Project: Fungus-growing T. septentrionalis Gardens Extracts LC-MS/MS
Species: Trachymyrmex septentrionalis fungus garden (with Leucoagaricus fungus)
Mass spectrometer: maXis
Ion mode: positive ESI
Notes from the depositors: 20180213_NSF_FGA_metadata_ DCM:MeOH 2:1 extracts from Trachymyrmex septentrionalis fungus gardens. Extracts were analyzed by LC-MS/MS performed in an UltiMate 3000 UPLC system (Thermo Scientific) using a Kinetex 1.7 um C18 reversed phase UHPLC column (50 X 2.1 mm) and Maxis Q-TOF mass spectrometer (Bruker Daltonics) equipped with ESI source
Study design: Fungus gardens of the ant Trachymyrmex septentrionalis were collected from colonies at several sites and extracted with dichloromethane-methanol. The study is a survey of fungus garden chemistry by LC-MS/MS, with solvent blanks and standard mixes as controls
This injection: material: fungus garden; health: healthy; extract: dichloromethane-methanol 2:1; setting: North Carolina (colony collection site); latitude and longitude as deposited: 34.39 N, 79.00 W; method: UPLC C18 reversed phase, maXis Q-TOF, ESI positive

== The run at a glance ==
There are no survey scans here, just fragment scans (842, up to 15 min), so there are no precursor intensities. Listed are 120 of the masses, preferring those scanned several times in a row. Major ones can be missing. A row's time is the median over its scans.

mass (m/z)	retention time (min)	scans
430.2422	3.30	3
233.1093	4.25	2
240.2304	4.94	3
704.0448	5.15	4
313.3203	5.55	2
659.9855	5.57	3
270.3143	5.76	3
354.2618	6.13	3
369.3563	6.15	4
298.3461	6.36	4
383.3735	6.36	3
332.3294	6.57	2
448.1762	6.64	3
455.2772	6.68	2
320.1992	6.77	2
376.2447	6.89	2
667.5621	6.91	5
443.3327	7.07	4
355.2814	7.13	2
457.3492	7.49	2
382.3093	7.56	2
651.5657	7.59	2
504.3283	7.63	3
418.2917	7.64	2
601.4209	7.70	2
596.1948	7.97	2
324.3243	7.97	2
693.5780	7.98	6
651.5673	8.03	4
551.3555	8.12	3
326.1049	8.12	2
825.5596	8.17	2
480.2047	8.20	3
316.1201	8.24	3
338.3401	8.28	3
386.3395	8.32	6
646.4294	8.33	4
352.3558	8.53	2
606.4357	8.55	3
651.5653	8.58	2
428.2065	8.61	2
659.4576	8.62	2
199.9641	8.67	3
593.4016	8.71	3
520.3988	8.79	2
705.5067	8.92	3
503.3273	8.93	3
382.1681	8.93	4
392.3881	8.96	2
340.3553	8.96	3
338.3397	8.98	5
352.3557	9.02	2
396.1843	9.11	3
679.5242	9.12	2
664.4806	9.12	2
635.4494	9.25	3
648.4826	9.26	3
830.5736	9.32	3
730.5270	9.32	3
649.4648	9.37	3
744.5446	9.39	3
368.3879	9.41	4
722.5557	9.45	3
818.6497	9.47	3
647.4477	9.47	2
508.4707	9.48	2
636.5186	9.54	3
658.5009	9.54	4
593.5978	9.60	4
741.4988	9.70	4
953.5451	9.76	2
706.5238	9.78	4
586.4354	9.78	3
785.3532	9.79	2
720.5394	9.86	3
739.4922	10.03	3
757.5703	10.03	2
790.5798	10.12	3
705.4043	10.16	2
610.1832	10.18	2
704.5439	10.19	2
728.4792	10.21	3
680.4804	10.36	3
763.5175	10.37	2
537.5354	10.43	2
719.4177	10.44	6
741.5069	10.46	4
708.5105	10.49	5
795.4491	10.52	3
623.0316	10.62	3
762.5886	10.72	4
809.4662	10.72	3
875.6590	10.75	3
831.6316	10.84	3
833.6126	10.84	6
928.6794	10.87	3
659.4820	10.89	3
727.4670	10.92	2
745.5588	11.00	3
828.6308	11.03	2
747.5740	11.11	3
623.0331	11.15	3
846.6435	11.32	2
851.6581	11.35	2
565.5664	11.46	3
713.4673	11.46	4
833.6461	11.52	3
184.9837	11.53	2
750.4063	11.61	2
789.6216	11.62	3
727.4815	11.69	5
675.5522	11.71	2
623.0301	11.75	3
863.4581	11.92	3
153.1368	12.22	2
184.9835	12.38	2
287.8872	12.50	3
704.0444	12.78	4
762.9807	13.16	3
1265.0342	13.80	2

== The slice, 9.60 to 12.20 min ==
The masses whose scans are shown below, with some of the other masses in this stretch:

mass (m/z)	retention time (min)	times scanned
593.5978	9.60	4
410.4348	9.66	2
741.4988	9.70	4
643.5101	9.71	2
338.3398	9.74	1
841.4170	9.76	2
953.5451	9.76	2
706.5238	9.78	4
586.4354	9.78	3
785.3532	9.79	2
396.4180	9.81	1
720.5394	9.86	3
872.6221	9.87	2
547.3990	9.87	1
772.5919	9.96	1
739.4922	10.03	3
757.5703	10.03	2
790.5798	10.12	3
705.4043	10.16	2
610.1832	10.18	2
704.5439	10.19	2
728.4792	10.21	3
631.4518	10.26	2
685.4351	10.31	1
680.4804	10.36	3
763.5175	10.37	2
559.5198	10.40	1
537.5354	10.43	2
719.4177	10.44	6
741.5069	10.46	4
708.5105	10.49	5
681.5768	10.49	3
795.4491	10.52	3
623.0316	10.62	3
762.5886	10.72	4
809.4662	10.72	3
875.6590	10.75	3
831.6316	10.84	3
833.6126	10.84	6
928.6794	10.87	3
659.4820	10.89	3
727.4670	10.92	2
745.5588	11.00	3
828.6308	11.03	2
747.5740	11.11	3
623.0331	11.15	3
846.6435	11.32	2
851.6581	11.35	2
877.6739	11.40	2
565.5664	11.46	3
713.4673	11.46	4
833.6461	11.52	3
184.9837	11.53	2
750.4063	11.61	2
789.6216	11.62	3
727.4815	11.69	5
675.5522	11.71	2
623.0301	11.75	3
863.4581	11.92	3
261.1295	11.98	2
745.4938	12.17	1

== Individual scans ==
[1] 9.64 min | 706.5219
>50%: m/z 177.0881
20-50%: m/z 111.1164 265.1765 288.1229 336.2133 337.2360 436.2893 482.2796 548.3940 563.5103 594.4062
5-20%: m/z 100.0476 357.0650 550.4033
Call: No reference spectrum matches. Formula: undetermined. Fragments with one fitting formula: 111.1164 C8H15+.

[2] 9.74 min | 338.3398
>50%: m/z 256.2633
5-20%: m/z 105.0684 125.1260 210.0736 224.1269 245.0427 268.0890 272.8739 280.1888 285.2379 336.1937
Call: Ion C22H44NO+, likely [M+H]+ of C22H43NO; structure open. A better scan would help confirm this.
Assigned peaks: m/z 256.2633 C16H34NO+ loss of C6H10
Structure candidates for C22H43NO [M+H]+, most likely first: 0.31 N-cyclohexylhexadecanamide, CCCCCCCCCCCCCCCC(=O)NC1CCCCC1; 0.69 something else

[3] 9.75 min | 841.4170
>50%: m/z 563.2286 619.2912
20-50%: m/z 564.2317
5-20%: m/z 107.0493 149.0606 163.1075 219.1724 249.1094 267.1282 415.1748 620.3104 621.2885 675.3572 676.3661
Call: Tentative composition C49H61O12+. A better scan would help confirm this.
Assigned peaks: m/z 107.0493 C7H7O+; m/z 149.0606 C9H9O2+; m/z 415.1748 C23H27O7+; m/z 563.2286 C32H35O9+; m/z 619.2912 C36H43O9+; m/z 620.3104 C40H44O6+•; m/z 675.3572 C40H51O9+; m/z 676.3661 C40H52O9+•
Structure candidates for C49H60O12 [M+H]+, most likely first: 0.14 CC(C)(C)c1cc(CCC(=O)OCC(COC(=O)CCc2ccc(O)cc2)(COC(=O)CCc2ccc(O)cc2)COC(=O)CCc2ccc(O)cc2)cc(C(C)(C)C)c1O; 0.86 something else

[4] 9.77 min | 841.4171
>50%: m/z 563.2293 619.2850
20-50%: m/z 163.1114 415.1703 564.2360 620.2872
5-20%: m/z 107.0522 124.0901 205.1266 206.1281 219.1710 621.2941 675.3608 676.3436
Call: [M+H]+ of C49H60O12; best candidate, uncertain: CC(C)(C)c1cc(CCC(=O)OCC(COC(=O)CCc2ccc(O)cc2)(COC(=O)CCc2ccc(O)cc2)COC(=O)CCc2ccc(O)cc2)cc(C(C)(C)C)c1O. Likely class: Carboxylic acids and derivatives.
Assigned peaks: m/z 163.1114 C11H15O+; m/z 415.1703 C30H23O2+; m/z 563.2293 C32H35O9+; m/z 564.2360 C32H36O9+•; m/z 621.2941 C32H45O12+
Structure candidates for C49H60O12 [M+H]+, most likely first: 0.61 CC(C)(C)c1cc(CCC(=O)OCC(COC(=O)CCc2ccc(O)cc2)(COC(=O)CCc2ccc(O)cc2)COC(=O)CCc2ccc(O)cc2)cc(C(C)(C)C)c1O; 0.39 something else

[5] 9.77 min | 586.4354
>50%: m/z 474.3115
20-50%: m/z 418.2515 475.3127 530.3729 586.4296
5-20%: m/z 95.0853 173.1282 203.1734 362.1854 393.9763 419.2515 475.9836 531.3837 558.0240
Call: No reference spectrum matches. Formula: undetermined. Mass differences fit C4H8 to 530.3729. Fragments with one fitting formula: 95.0853 C7H11+.

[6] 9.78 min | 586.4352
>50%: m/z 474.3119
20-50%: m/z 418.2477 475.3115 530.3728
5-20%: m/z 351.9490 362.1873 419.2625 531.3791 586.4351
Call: Ion C36H61NO3P+, likely [M+H]+ of C36H60NO3P; structure open. Likely class: Benzene and substituted derivatives.
Assigned peaks: m/z 362.1873 C20H29NO3P+; m/z 418.2477 C24H37NO3P+; m/z 474.3119 C28H45NO3P+; m/z 530.3728 C32H53NO3P+ loss of C4H8; m/z 586.4351 precursor
Structure candidates for C36H60NO3P [M+H]+, most likely first: 0.11 CCCCN(CCCC)P(=O)(Oc1ccc(C(C)(C)C)cc1C(C)(C)C)Oc1ccc(C(C)(C)C)cc1C(C)(C)C (in silico); 0.03 CC(C)(C)c1cc(C(C)(C)C)c(OP(N)(=O)Oc2c(C(C)(C)C)cc(C(C)(C)C)cc2C(C)(C)C)c(C(C)(C)C)c1 (in silico); 0.86 something else

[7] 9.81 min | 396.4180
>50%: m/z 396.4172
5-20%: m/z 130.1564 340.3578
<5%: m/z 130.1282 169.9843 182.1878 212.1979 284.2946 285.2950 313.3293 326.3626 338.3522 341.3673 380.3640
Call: Ion C26H54NO+, likely [M+H]+ of C26H53NO; structure open. A better scan would help confirm this.
Assigned peaks: m/z 284.2946 C18H38NO+; m/z 340.3578 C22H46NO+ loss of C4H8; m/z 396.4172 precursor
Structure candidates for C26H53NO [M+H]+, most likely first: 0.10 N-decylhexadecanamide, CCCCCCCCCCCCCCCC(=O)NCCCCCCCCCC; 0.07 amylamine-C21:0, CCCCCCCCCCCCCCCCCCCCC(=O)NCCCCC; 0.83 something else

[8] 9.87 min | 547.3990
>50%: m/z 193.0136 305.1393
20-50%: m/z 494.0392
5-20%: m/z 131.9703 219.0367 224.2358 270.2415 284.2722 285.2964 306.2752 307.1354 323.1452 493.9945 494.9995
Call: Ion C33H55O6+, likely [M+H]+ of C33H54O6; structure open.

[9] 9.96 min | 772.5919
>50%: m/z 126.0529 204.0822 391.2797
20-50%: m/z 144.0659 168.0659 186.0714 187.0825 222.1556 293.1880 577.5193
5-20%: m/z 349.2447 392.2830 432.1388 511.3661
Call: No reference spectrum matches. Formula: undetermined. Fragments with one fitting formula: 144.0659 C6H10NO3+.

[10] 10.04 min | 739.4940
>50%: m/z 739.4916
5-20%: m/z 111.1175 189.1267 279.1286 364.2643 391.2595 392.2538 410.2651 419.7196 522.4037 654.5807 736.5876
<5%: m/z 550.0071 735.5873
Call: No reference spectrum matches. Formula: undetermined. Fragments with one fitting formula: 111.1175 C8H15+.

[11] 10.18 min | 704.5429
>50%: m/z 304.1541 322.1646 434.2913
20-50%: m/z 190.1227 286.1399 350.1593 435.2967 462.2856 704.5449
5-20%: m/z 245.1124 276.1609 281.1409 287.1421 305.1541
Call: Tentative composition C42H74NO7+. A better scan would help confirm this.
Assigned peaks: m/z 190.1227 C12H16NO+; m/z 276.1609 C16H22NO3+; m/z 286.1399 C14H22O6+•; m/z 304.1541 C17H22NO4+; m/z 305.1541 C21H21O2+; m/z 322.1646 C17H24NO5+; m/z 350.1593 C18H24NO6+; m/z 434.2913 C25H40NO5+; m/z 462.2856 C26H40NO6+; m/z 704.5449 precursor

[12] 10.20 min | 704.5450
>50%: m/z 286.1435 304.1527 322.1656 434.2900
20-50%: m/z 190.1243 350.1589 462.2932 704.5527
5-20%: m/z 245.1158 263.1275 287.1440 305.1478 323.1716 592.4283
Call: Tentative composition C42H74NO7+. A better scan would help confirm this.
Assigned peaks: m/z 190.1243 C12H16NO+; m/z 245.1158 C15H17O3+; m/z 263.1275 C15H19O4+; m/z 286.1435 C17H20NO3+; m/z 304.1527 C17H22NO4+; m/z 322.1656 C17H24NO5+; m/z 350.1589 C18H24NO6+; m/z 434.2900 C25H40NO5+; m/z 704.5527 precursor

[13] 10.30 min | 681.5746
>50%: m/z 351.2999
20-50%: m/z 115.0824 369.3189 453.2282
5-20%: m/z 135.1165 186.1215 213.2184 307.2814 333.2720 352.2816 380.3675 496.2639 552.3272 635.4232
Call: Tentative composition C40H77N2O6+.

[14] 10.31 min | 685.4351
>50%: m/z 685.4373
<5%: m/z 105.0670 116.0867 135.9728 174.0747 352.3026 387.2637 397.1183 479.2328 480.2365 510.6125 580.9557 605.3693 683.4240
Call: Tentative composition C42H63NaO4P+. Another ion of the same compound would help confirm this.

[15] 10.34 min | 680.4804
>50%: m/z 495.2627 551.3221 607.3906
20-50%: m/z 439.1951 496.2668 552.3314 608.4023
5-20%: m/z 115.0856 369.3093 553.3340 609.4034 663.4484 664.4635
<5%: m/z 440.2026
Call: Tentative composition C42H67NO4P+.

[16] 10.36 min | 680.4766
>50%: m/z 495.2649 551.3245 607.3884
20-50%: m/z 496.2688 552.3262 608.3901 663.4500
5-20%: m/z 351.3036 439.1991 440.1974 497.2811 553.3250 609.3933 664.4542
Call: Tentative composition C42H67NO4P+. Likely class: Organic phosphoric acids and derivatives.
Assigned peaks: m/z 440.1974 C25H31NO4P+; m/z 495.2649 C30H40O4P+; m/z 497.2811 C30H42O4P+; m/z 607.3884 C38H56O4P+ loss of C4H11N; m/z 663.4500 C42H64O4P+ loss of NH3

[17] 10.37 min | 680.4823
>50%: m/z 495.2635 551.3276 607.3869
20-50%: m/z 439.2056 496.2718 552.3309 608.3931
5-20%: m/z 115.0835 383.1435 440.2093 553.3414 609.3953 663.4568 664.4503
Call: [M+NH4]+ of C42H63O4P, probably Tris(2,4-di-tert-butylphenyl)phosphate, CC(C)(C)c1ccc(OP(=O)(Oc2ccc(C(C)(C)C)cc2C(C)(C)C)Oc2ccc(C(C)(C)C)cc2C(C)(C)C)c(C(C)(C)C)c1. Likely class: Organic phosphoric acids and derivatives.
Assigned peaks: m/z 383.1435 C22H24O4P+; m/z 439.2056 C26H32O4P+; m/z 495.2635 C30H40O4P+; m/z 496.2718 C30H41O4P+•; m/z 551.3276 C34H48O4P+; m/z 553.3414 C34H50O4P+; m/z 607.3869 C38H56O4P+ loss of C4H11N; m/z 663.4568 C42H64O4P+ loss of NH3; m/z 664.4503 C41H63NO4P+ loss of CH4
Structure candidates for C42H63O4P [M+NH4]+, most likely first: 0.79 Tris(2,4-di-tert-butylphenyl)phosphate, CC(C)(C)c1ccc(OP(=O)(Oc2ccc(C(C)(C)C)cc2C(C)(C)C)Oc2ccc(C(C)(C)C)cc2C(C)(C)C)c(C(C)(C)C)c1; 0.21 something else

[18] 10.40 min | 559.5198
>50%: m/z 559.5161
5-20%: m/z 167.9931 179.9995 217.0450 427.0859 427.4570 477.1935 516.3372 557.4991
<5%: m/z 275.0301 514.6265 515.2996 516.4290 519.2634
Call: Tentative composition C34H68N2NaO2+. Another ion of the same compound would help confirm this.

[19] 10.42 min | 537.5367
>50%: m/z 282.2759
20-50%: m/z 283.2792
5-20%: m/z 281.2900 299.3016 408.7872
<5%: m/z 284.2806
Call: Composition C34H69N2O2+; not identified further. A better scan would help confirm this. Some main peaks are unassigned, so the spectrum may be mixed.

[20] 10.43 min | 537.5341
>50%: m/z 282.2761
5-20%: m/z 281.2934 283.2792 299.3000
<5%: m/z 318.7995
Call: Composition C34H69N2O2+; not identified further. A better scan would help confirm this. Some main peaks are unassigned, so the spectrum may be mixed.

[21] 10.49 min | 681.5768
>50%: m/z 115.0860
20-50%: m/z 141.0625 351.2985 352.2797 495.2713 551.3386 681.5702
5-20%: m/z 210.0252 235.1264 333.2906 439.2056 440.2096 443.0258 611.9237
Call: Tentative composition C40H77N2O6+.

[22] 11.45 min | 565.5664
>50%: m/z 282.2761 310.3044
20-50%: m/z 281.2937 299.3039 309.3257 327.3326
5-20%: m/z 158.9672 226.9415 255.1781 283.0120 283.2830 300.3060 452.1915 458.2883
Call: Composition C36H73N2O2+; not identified further. A better scan would help confirm this. Some main peaks are unassigned, so the spectrum may be mixed.

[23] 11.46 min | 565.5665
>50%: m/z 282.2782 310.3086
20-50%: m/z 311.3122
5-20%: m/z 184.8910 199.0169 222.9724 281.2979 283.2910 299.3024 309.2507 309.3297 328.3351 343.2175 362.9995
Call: Likely N-[2-(hexadecanoylamino)ethyl]octadecanamide, CCCCCCCCCCCCCCCCCC(=O)NCCNC(=O)CCCCCCCCCCCCCCC or a close isomer (C36H72N2O2, [M+H]+). Likely class: Fatty Acyls. A better scan would help confirm this.
Assigned peaks: m/z 282.2782 C18H36NO+; m/z 310.3086 C20H40NO+

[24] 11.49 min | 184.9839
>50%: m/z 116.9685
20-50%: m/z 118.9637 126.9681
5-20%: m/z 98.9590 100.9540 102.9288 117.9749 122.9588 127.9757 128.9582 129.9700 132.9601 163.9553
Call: Reads as inorganic or metal-containing ion.

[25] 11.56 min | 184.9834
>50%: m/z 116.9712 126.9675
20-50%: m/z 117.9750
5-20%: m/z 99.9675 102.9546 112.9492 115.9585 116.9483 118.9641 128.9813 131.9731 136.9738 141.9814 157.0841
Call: Reads as inorganic or metal-containing ion.

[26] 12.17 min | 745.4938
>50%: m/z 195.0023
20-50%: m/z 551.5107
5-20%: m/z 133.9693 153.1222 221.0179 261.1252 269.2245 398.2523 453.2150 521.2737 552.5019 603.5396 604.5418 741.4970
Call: Tentative composition C38H75NaO10P+.
Assigned peaks: m/z 195.0023 C3H9NaO6P+; m/z 221.0179 C5H11NaO6P+

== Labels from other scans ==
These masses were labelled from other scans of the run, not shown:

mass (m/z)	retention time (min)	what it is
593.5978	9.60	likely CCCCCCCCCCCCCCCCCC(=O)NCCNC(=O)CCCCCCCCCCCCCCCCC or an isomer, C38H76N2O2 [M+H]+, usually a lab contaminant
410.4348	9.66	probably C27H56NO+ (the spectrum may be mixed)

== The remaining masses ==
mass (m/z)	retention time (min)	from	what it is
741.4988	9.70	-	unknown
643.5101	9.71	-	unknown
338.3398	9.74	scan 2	probably C22H43NO [M+H]+
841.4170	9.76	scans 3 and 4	tentatively CC(C)(C)c1cc(CCC(=O)OCC(COC(=O)CCc2ccc(O)cc2)(COC(=O)CCc2ccc(O)cc2)COC(=O)CCc2ccc(O)cc2)cc(C(C)(C)C)c1O, C49H60O12 [M+H]+, usually a lab contaminant
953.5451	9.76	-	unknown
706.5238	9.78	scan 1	unknown
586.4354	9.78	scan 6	probably C36H60NO3P [M+H]+
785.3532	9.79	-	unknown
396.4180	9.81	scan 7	probably C26H53NO [M+H]+
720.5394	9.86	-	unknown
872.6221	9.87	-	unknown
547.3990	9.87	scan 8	probably C33H54O6 [M+H]+
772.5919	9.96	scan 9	unknown
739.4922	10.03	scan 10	unknown
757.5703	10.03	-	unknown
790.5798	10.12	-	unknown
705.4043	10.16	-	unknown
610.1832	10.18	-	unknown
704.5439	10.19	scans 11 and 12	tentatively C42H74NO7+
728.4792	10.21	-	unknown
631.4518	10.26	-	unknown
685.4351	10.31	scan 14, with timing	probably [M+Na]+ of the molecule that gives 680.4804 (likely Tris(2,4-di-tert-butylphenyl)phosphate), usually a lab contaminant
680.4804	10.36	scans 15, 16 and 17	likely Tris(2,4-di-tert-butylphenyl)phosphate, C42H63O4P [M+NH4]+, usually a lab contaminant
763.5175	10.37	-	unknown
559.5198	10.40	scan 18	tentatively C34H68N2NaO2+
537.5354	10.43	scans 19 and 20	probably C34H69N2O2+ (the spectrum may be mixed)
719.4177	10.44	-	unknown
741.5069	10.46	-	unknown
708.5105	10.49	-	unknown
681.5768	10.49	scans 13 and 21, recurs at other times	tentatively C40H77N2O6+ (perhaps background, or a peak's tail)
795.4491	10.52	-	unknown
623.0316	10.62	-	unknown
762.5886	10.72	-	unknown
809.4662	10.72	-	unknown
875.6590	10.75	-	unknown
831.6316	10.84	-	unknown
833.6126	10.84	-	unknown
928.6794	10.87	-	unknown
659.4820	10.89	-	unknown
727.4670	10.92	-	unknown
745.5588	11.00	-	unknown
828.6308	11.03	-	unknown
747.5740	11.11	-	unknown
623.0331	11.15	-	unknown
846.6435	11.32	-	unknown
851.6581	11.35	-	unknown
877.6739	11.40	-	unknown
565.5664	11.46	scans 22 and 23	likely N-[2-(hexadecanoylamino)ethyl]octadecanamide or an isomer, C36H72N2O2 [M+H]+, usually a lab contaminant
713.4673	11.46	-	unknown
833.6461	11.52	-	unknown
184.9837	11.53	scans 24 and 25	probably an inorganic or metal-containing ion
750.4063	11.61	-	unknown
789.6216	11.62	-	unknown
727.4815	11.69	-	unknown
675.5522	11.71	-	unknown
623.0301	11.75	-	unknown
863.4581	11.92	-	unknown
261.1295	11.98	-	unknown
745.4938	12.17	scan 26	tentatively C38H75NaO10P+

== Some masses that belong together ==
- At 10.36 min, 2 masses probably come from one molecule, likely Tris(2,4-di-tert-butylphenyl)phosphate (C42H63O4P), usually a lab contaminant: 680.4804 [M+NH4]+ and 685.4351 [M+Na]+.